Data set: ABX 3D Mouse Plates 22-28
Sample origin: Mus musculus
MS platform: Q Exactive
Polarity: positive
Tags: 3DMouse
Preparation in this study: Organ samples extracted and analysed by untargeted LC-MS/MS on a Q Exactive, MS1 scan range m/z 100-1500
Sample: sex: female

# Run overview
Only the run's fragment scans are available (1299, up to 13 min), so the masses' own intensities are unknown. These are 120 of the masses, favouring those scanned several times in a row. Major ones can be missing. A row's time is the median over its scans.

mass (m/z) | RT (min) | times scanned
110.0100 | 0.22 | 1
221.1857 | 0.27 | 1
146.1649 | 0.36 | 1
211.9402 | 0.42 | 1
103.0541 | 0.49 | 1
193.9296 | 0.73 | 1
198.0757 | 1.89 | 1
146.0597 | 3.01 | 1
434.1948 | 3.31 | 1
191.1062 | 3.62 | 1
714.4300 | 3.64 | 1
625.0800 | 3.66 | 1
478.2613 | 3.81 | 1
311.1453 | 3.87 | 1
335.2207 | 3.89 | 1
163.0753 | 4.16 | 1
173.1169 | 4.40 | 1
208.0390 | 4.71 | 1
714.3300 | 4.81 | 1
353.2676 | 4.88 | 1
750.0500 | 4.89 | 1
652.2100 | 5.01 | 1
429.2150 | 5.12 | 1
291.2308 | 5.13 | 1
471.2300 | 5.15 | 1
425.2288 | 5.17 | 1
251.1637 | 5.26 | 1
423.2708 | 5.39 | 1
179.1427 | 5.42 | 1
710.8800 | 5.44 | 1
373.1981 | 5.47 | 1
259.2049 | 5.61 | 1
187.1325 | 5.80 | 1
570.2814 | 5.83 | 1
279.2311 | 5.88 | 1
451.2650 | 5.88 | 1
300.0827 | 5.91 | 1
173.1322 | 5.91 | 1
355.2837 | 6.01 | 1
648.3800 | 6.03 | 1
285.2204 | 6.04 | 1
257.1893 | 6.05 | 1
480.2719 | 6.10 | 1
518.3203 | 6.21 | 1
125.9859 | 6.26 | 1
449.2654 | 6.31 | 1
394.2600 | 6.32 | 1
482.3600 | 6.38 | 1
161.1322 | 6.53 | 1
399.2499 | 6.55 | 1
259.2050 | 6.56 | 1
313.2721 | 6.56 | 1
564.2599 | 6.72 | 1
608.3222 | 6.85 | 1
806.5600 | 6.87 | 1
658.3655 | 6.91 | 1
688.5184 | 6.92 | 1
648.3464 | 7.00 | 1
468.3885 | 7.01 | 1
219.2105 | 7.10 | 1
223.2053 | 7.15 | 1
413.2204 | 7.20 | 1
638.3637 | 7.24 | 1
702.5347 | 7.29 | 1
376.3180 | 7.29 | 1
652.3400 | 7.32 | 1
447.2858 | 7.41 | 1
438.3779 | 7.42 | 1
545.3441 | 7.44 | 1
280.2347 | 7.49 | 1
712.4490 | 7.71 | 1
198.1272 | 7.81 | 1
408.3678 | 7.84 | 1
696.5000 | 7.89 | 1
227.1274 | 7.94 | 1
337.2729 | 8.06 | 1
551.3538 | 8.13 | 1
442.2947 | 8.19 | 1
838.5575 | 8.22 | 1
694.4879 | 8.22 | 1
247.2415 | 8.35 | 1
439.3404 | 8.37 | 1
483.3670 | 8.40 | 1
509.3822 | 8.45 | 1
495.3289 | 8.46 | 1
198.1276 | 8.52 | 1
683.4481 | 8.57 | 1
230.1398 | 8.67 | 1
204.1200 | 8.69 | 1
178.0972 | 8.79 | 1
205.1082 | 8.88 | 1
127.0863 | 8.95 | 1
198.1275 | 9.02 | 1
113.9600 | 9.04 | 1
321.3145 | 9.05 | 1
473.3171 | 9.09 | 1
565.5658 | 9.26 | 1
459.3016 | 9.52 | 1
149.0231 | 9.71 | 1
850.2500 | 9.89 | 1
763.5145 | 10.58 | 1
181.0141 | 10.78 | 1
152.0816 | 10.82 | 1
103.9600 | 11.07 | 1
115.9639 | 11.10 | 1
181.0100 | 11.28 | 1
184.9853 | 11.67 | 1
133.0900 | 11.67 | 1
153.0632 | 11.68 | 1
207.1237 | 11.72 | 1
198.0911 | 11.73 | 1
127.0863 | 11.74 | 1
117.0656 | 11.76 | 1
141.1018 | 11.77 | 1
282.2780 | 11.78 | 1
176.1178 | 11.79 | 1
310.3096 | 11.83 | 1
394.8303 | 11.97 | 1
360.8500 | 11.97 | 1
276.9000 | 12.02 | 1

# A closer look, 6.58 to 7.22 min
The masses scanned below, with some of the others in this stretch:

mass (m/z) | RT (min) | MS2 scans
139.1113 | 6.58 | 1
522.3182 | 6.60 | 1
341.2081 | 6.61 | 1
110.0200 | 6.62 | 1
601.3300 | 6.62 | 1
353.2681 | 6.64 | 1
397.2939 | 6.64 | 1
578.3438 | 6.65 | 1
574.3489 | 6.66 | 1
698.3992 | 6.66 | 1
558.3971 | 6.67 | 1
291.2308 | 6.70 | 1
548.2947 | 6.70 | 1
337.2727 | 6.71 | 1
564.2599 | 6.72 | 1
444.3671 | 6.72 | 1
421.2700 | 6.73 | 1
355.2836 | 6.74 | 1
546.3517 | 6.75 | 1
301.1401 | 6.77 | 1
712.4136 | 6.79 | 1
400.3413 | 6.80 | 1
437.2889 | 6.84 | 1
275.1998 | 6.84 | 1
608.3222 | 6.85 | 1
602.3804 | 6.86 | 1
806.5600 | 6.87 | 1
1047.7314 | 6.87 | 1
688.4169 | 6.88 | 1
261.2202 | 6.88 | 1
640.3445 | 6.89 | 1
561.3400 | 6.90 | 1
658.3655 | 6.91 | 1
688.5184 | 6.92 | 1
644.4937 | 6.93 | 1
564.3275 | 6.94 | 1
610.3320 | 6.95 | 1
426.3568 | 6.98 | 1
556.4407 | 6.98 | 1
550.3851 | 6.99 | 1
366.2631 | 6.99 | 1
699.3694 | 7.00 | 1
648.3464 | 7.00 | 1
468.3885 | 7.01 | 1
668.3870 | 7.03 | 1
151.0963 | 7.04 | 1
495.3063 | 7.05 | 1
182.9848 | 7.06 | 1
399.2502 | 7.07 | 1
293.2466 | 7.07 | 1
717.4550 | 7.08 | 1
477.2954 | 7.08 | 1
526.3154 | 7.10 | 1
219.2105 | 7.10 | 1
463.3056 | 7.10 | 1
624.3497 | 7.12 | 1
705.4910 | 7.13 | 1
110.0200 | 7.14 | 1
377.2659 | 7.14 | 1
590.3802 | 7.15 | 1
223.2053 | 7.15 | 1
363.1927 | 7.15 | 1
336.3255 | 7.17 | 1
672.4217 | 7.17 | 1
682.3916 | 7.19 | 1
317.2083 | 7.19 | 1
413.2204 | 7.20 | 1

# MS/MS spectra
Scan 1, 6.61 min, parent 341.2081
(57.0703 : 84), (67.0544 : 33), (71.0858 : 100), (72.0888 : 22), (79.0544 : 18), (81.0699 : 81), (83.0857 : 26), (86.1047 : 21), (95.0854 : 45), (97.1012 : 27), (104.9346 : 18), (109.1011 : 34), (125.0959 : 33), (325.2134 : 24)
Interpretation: Ion formula probably C20H30NaO3+. A better scan would help confirm this.
Assigned peaks: m/z 57.0703 C4H9+ | m/z 67.0544 C5H7+ | m/z 71.0858 C5H11+ | m/z 79.0544 C6H7+ | m/z 81.0699 C6H9+ | m/z 83.0857 C6H11+ | m/z 95.0854 C7H11+ | m/z 97.1012 C7H13+ | m/z 109.1011 C8H13+ | m/z 125.0959 C8H13O+

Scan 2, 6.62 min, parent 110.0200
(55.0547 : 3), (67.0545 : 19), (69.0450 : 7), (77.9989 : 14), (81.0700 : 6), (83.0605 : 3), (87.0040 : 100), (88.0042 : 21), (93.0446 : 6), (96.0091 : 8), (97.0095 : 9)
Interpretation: Reads as inorganic or metal-containing ion. A better scan would help confirm this.

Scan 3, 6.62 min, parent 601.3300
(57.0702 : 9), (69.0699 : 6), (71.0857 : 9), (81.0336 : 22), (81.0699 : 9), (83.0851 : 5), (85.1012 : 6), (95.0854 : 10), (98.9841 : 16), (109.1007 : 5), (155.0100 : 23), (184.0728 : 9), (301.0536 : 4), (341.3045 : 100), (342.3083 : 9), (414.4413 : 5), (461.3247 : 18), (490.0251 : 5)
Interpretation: Probably LPI 18:0, C27H53O12P, as [M+H]+.
Assigned peaks: m/z 57.0702 C4H9+ | m/z 69.0699 C5H9+ | m/z 71.0857 C5H11+ | m/z 81.0336 C5H5O+ | m/z 81.0699 C6H9+ | m/z 83.0851 C6H11+ | m/z 85.1012 C6H13+ | m/z 95.0854 C7H11+ | m/z 98.9841 H4O4P+ | m/z 109.1007 C8H13+ | m/z 155.0100 C3H8O5P+ | m/z 341.3045 C21H41O3+

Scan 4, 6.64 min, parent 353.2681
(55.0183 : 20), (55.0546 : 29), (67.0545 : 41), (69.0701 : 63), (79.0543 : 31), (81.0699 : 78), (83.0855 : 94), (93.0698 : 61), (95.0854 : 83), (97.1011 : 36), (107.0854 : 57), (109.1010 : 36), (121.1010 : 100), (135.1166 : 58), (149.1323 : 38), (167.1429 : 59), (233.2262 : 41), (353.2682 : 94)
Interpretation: Tentatively the lipid MG 18:2;O (C21H38O5, [M+H-H2O]+).
Assigned peaks: m/z 55.0183 C3H3O+ | m/z 55.0546 C4H7+ | m/z 67.0545 C5H7+ | m/z 69.0701 C5H9+ | m/z 79.0543 C6H7+ | m/z 81.0699 C6H9+ | m/z 83.0855 C6H11+ | m/z 93.0698 C7H9+ | m/z 95.0854 C7H11+ | m/z 97.1011 C7H13+ | m/z 107.0854 C8H11+ | m/z 109.1010 C8H13+ | m/z 121.1010 C9H13+ | m/z 135.1166 C10H15+ | m/z 149.1323 C11H17+ | m/z 167.1429 C11H19O+ | m/z 233.2262 C17H29+ | m/z 353.2682 precursor

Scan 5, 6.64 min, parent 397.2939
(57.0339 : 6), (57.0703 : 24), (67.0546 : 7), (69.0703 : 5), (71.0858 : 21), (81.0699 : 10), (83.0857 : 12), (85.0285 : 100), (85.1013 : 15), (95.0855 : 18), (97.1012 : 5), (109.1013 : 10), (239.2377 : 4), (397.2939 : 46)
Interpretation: The ion is C23H41O5+.
Assigned peaks: m/z 57.0339 C3H5O+ | m/z 57.0703 C4H9+ | m/z 67.0546 C5H7+ | m/z 69.0703 C5H9+ | m/z 71.0858 C5H11+ | m/z 81.0699 C6H9+ | m/z 83.0857 C6H11+ | m/z 85.0285 C4H5O2+ | m/z 85.1013 C6H13+ | m/z 95.0855 C7H11+ | m/z 97.1012 C7H13+ | m/z 109.1013 C8H13+ | m/z 239.2377 C16H31O+ | m/z 397.2939 precursor

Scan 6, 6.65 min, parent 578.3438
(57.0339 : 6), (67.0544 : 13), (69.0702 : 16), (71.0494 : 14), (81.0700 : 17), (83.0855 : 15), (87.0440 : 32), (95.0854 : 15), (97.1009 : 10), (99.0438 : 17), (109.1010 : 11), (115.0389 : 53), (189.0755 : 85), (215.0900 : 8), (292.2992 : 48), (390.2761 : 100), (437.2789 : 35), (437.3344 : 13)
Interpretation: Ion formula probably C28H53NO9P+.
Assigned peaks: m/z 57.0339 C3H5O+ | m/z 67.0544 C5H7+ | m/z 69.0702 C5H9+ | m/z 71.0494 C4H7O+ | m/z 81.0700 C6H9+ | m/z 83.0855 C6H11+ | m/z 87.0440 C4H7O2+ | m/z 95.0854 C7H11+ | m/z 97.1009 C7H13+ | m/z 99.0438 C5H7O2+ | m/z 109.1010 C8H13+ | m/z 115.0389 C5H7O3+ | m/z 189.0755 C8H13O5+ | m/z 292.2992 C20H38N+ | m/z 390.2761 C20H41NO4P+

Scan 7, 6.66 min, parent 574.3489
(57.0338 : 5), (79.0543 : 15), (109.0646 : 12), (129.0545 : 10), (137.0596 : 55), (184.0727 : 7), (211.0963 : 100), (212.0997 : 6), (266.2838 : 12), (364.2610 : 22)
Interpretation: Candidate ion formulas, none certain: C29H53NO8P+, score 0.56. The first would be C29H52NO8P as [M+H]+. Assuming C29H53NO8P+: fragments: 364.2610 C18H39NO4P+, 266.2838 C18H36N+, 211.0963 C11H15O4+, 184.0727 C5H15NO4P+, 137.0596 C8H9O2+, 129.0545 C6H9O3+, 109.0646 C7H9O+, 79.0543 C6H7+, 57.0338 C3H5O+.

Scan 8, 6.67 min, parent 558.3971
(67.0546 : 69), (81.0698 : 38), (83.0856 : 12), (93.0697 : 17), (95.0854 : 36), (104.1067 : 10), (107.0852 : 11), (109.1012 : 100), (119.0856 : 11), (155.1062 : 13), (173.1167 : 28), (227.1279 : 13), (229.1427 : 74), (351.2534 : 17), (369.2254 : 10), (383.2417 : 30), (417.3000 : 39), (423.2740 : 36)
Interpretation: By mass alone: 155.1062 C9H15O2+, 119.0856 C9H11+, 109.1012 C8H13+, 107.0852 C8H11+, 104.1067 C5H14NO+, 95.0854 C7H11+, 93.0697 C7H9+, 83.0856 C6H11+, 81.0698 C6H9+, 67.0546 C5H7+. Candidate ion formulas, none certain: C30H56NO8+, score 0.12.

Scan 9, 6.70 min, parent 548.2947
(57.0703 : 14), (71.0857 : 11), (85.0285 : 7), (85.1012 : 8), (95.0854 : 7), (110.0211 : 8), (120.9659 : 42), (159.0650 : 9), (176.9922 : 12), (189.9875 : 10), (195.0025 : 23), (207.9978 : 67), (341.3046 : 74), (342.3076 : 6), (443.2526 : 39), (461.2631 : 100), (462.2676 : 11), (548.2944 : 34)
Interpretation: Tentatively the lipid LPS 18:0 (C24H48NO9P, [M+Na]+).
Assigned peaks: m/z 57.0703 C4H9+ | m/z 71.0857 C5H11+ | m/z 85.0285 C4H5O2+ | m/z 85.1012 C6H13+ | m/z 95.0854 C7H11+ | m/z 110.0211 C3H5NNaO2+ | m/z 159.0650 C7H11O4+ | m/z 176.9922 C3H7NaO5P+ | m/z 189.9875 C3H6NNaO5P+ | m/z 195.0025 C3H9NaO6P+ | m/z 207.9978 C3H8NNaO6P+ | m/z 341.3046 C21H41O3+ | m/z 443.2526 C21H41NaO6P+ | m/z 461.2631 C21H43NaO7P+ (loss of C3H5NO2) | m/z 548.2944 precursor

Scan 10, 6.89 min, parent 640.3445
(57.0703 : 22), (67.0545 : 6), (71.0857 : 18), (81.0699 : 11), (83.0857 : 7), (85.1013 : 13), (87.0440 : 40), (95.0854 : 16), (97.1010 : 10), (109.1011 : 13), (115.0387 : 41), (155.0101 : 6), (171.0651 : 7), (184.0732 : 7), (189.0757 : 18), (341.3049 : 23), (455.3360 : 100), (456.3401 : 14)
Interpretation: The ion is C29H55NO12P+. Class: Glycerophospholipids.
Assigned peaks: m/z 57.0703 C4H9+ | m/z 67.0545 C5H7+ | m/z 71.0857 C5H11+ | m/z 81.0699 C6H9+ | m/z 83.0857 C6H11+ | m/z 85.1013 C6H13+ | m/z 87.0440 C4H7O2+ | m/z 95.0854 C7H11+ | m/z 97.1010 C7H13+ | m/z 109.1011 C8H13+ | m/z 115.0387 C5H7O3+ | m/z 155.0101 C3H8O5P+ | m/z 171.0651 C8H11O4+ | m/z 184.0732 C5H15NO4P+ | m/z 189.0757 C8H13O5+ | m/z 341.3049 C21H41O3+ | m/z 455.3360 C26H47O6+

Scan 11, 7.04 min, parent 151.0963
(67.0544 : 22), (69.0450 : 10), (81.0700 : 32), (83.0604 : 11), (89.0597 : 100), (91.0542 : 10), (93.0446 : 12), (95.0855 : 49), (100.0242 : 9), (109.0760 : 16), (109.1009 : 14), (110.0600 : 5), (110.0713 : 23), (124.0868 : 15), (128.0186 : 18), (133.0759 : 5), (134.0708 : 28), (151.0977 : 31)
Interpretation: Losses from the precursor: NH3 to 134.0708, HCN to 124.0868. By mass alone: 134.0708 C7H8N3+, 124.0868 C6H10N3+, 110.0713 C5H8N3+, 109.0760 C6H9N2+, 93.0446 C5H5N2+, 89.0597 C4H9O2+, 83.0604 C4H7N2+, 69.0450 C3H5N2+. Often a marker: 110.0713 (histidine immonium), 89.0597 (polyethylene glycol unit); isomers are possible.

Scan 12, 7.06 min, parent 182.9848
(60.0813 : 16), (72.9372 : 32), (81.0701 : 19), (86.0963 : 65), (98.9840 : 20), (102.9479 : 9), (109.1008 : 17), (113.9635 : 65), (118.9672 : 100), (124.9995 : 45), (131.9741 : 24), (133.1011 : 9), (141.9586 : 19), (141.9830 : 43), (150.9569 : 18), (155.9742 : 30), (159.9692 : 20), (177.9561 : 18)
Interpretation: Reads as inorganic or metal-containing ion.

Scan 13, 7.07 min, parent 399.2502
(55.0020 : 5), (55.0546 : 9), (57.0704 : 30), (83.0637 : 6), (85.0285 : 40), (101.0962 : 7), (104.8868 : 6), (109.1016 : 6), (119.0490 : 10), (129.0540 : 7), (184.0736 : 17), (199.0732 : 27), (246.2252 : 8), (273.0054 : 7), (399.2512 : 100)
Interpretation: Candidate ion formulas, none certain: C18H40O7P+, score 0.57. The first would be C18H39O7P as [M+H]+. Assuming C18H40O7P+: assigned ions: 199.0732 C6H16O5P+, 129.0540 C6H9O3+, 119.0490 C8H7O+, 109.1016 C8H13+, 101.0962 C6H13O+, 85.0285 C4H5O2+, 57.0704 C4H9+, 55.0546 C4H7+.

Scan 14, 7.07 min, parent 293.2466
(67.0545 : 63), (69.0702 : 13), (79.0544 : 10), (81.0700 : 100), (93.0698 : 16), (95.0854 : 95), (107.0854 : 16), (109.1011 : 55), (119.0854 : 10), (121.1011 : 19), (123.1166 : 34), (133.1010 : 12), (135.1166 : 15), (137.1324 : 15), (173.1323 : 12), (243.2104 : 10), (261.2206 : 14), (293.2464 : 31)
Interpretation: Tentatively the lipid FA 18:3 methyl ester (C19H32O2, [M+H]+).
Assigned peaks: m/z 67.0545 C5H7+ | m/z 69.0702 C5H9+ | m/z 79.0544 C6H7+ | m/z 81.0700 C6H9+ | m/z 93.0698 C7H9+ | m/z 95.0854 C7H11+ | m/z 107.0854 C8H11+ | m/z 109.1011 C8H13+ | m/z 119.0854 C9H11+ | m/z 121.1011 C9H13+ | m/z 123.1166 C9H15+ | m/z 133.1010 C10H13+ | m/z 135.1166 C10H15+ | m/z 137.1324 C10H17+ | m/z 243.2104 C18H27+ | m/z 261.2206 C18H29O+ (loss of CH4O) | m/z 293.2464 precursor

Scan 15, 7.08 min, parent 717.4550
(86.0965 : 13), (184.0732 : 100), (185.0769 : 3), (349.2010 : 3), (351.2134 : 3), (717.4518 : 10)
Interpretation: By mass alone: 86.0965 C5H12N+. Candidate ion formulas, none certain: C33H71N2O10P2+, score 0.09.

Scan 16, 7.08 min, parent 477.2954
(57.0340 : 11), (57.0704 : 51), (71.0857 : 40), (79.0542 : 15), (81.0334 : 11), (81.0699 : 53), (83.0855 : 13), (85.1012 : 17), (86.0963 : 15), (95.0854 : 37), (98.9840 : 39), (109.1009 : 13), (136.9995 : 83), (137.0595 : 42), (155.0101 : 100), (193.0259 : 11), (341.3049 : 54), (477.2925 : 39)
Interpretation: By mass alone: 109.1009 C8H13+, 95.0854 C7H11+, 86.0963 C5H12N+, 85.1012 C6H13+, 83.0855 C6H11+, 81.0699 C6H9+, 81.0334 C5H5O+, 79.0542 C6H7+, 71.0857 C5H11+, 57.0704 C4H9+, 57.0340 C3H5O+.

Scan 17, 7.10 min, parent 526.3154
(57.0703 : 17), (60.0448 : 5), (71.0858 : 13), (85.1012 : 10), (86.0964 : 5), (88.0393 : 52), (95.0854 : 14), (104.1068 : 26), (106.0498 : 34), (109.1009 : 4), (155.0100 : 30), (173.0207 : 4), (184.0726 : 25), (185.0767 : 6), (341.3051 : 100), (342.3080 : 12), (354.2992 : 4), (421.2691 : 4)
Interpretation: Tentatively the lipid LPS 18:0 (C24H48NO9P, [M+H]+).
Assigned peaks: m/z 57.0703 C4H9+ | m/z 60.0448 C2H6NO+ | m/z 71.0858 C5H11+ | m/z 85.1012 C6H13+ | m/z 86.0964 C5H12N+ | m/z 88.0393 C3H6NO2+ | m/z 95.0854 C7H11+ | m/z 104.1068 C5H14NO+ | m/z 106.0498 C3H8NO3+ | m/z 155.0100 C3H8O5P+ | m/z 173.0207 C3H10O6P+ | m/z 184.0726 C5H15NO4P+ | m/z 341.3051 C21H41O3+ | m/z 354.2992 C21H40NO3+

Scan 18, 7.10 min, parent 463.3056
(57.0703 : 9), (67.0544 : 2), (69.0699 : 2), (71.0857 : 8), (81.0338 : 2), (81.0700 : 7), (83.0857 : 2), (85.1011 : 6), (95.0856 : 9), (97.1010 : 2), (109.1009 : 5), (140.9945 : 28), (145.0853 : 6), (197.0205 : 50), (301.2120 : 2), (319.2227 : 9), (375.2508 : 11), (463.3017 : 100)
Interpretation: By mass alone: 109.1009 C8H13+, 95.0856 C7H11+, 85.1011 C6H13+, 81.0700 C6H9+, 71.0857 C5H11+, 57.0703 C4H9+.

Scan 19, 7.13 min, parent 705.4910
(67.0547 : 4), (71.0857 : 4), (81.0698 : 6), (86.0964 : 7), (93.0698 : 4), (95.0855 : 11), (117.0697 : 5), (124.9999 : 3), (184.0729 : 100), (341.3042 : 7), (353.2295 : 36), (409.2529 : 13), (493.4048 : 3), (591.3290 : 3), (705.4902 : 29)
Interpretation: By mass alone: 95.0855 C7H11+, 86.0964 C5H12N+, 81.0698 C6H9+.

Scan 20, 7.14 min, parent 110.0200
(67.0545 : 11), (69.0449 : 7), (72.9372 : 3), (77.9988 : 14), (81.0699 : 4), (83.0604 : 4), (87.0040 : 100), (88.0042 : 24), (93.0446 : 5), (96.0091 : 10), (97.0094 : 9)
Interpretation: Reads as inorganic or metal-containing ion. A better scan would help confirm this.

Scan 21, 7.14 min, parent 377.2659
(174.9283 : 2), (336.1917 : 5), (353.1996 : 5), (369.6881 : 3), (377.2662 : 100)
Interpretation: Ion formula probably C21H38NaO4+. This ion alone may not settle the call.

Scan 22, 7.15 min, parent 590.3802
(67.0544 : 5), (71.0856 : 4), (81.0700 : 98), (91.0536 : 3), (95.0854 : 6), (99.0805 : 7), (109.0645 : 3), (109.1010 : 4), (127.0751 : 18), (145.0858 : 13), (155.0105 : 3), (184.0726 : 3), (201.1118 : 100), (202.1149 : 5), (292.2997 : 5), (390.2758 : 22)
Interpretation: Ion formula probably C30H57NO8P+.
Assigned peaks: m/z 67.0544 C5H7+ | m/z 71.0856 C5H11+ | m/z 81.0700 C6H9+ | m/z 95.0854 C7H11+ | m/z 99.0805 C6H11O+ | m/z 109.1010 C8H13+ | m/z 127.0751 C7H11O2+ | m/z 145.0858 C7H13O3+ | m/z 201.1118 C10H17O4+ | m/z 292.2997 C20H38N+ | m/z 390.2758 C20H41NO4P+

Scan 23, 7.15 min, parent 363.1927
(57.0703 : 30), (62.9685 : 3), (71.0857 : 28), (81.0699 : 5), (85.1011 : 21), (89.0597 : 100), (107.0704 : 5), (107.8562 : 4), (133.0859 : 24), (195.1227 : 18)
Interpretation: Candidate ion formulas, none certain: C17H32O6P+, score 0.53. The first would be C17H31O6P as [M+H]+. Assuming C17H32O6P+: assigned product ions: 133.0859 C6H13O3+, 107.0704 C4H11O3+, 89.0597 C4H9O2+, 85.1011 C6H13+, 81.0699 C6H9+, 71.0857 C5H11+, 57.0703 C4H9+.

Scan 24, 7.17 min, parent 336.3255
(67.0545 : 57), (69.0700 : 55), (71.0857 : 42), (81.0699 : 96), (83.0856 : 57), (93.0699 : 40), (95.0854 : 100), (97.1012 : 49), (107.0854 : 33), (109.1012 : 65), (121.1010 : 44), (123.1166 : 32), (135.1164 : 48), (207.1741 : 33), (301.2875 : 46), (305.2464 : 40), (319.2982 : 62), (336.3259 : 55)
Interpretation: Tentatively the lipid FA 22:2 amide (C22H41NO, [M+H]+).
Assigned peaks: m/z 67.0545 C5H7+ | m/z 69.0700 C5H9+ | m/z 71.0857 C5H11+ | m/z 81.0699 C6H9+ | m/z 83.0856 C6H11+ | m/z 93.0699 C7H9+ | m/z 95.0854 C7H11+ | m/z 97.1012 C7H13+ | m/z 107.0854 C8H11+ | m/z 109.1012 C8H13+ | m/z 121.1010 C9H13+ | m/z 123.1166 C9H15+ | m/z 135.1164 C10H15+ | m/z 207.1741 C14H23O+ | m/z 319.2982 C22H39O+ (loss of NH3) | m/z 336.3259 precursor

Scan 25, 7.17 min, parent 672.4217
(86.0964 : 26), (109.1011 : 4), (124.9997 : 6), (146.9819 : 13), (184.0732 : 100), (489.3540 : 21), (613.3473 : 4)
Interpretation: Ion formula probably C33H64NNaO9P+. Class: Glycerophospholipids.
Assigned peaks: m/z 86.0964 C5H12N+ | m/z 109.1011 C8H13+ | m/z 146.9819 C2H5NaO4P+ | m/z 489.3540 C28H50NaO5+ | m/z 613.3473 C30H55NaO9P+ (loss of C3H9N)

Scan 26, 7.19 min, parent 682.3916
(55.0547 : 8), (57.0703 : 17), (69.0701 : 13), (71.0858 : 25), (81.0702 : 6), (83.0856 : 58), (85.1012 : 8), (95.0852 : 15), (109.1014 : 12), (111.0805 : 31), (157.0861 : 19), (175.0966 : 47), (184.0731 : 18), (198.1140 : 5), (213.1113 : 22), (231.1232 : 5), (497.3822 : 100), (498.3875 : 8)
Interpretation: By mass alone: 157.0861 C8H13O3+, 111.0805 C7H11O+, 109.1014 C8H13+, 95.0852 C7H11+, 85.1012 C6H13+, 83.0856 C6H11+, 81.0702 C6H9+, 71.0858 C5H11+, 69.0701 C5H9+, 57.0703 C4H9+, 55.0547 C4H7+. Candidate ion formulas, none certain: C37H57NNaO9+, score 0.24.

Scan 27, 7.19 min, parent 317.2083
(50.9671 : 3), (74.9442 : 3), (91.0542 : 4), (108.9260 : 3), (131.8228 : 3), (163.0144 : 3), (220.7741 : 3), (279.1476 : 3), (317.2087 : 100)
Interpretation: Ion formula probably C18H30NaO3+. A better scan would help confirm this.

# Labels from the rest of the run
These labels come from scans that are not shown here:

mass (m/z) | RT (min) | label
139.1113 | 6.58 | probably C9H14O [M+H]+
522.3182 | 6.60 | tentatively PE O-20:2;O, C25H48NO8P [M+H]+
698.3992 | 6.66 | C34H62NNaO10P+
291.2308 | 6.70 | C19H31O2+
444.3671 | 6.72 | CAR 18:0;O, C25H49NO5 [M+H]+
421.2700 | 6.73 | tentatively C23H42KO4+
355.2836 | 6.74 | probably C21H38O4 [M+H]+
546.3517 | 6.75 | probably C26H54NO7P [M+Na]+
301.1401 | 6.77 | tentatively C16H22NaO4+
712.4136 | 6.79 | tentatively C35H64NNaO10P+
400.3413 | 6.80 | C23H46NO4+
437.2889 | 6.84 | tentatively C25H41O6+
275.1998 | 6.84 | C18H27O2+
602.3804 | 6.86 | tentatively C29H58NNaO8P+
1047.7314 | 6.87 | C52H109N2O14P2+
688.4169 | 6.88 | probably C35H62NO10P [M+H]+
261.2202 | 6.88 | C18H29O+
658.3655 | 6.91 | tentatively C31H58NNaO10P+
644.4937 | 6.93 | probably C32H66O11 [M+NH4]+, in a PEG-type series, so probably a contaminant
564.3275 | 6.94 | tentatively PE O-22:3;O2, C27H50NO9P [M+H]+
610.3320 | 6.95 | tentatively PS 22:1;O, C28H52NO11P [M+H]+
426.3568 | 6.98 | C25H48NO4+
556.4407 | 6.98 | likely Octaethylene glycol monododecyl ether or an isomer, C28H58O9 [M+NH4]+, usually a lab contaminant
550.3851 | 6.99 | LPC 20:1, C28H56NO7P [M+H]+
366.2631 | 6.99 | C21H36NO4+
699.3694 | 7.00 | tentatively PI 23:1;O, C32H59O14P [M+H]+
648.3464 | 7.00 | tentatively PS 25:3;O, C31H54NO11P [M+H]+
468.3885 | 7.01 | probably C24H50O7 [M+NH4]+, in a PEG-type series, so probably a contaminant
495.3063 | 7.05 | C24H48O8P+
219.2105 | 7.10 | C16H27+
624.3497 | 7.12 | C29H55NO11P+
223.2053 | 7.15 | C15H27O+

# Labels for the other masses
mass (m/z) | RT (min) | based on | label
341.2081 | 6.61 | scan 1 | tentatively C20H30NaO3+
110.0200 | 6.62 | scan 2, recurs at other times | probably an inorganic or metal-containing ion (perhaps background, or a peak's tail)
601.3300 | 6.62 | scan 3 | likely LPI 18:0, C27H53O12P [M+H]+
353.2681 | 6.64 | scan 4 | tentatively MG 18:2;O, C21H38O5 [M+H-H2O]+
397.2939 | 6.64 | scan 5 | C23H41O5+
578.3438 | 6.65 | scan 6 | tentatively C28H53NO9P+
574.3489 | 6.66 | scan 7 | unlabelled
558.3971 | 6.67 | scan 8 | unlabelled
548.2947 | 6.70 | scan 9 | tentatively LPS 18:0, C24H48NO9P [M+Na]+
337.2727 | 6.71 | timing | probably [M+H-H2O]+ of the molecule that gives 355.2836 (C21H38O4)
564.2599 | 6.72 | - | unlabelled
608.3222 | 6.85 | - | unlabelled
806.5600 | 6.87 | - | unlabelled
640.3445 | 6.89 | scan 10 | C29H55NO12P+
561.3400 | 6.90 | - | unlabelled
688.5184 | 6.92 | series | probably an ethoxylated polymer, in a series with steps of C2H4O
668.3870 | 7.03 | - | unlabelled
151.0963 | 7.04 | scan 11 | unlabelled
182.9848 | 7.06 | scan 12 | probably an inorganic or metal-containing ion
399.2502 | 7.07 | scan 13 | unlabelled
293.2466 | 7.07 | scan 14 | tentatively FA 18:3 methyl ester, C19H32O2 [M+H]+
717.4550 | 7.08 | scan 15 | unlabelled
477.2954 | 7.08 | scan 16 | unlabelled
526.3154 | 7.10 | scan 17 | tentatively LPS 18:0, C24H48NO9P [M+H]+
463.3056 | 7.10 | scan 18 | unlabelled
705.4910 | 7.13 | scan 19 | unlabelled
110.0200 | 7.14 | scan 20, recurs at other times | probably an inorganic or metal-containing ion (perhaps background, or a peak's tail)
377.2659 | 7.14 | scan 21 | tentatively C21H38NaO4+
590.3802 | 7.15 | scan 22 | tentatively C30H57NO8P+
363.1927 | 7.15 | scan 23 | unlabelled
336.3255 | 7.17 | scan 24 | tentatively FA 22:2 amide, C22H41NO [M+H]+, usually a lab contaminant
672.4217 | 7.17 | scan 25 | tentatively C33H64NNaO9P+
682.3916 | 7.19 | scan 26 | unlabelled
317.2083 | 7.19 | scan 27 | tentatively C18H30NaO3+
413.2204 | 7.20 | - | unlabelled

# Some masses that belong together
- At 6.74 min, 2 masses probably come from one molecule, C21H38O4: 355.2836 [M+H]+ and 337.2727 [M+H-H2O]+.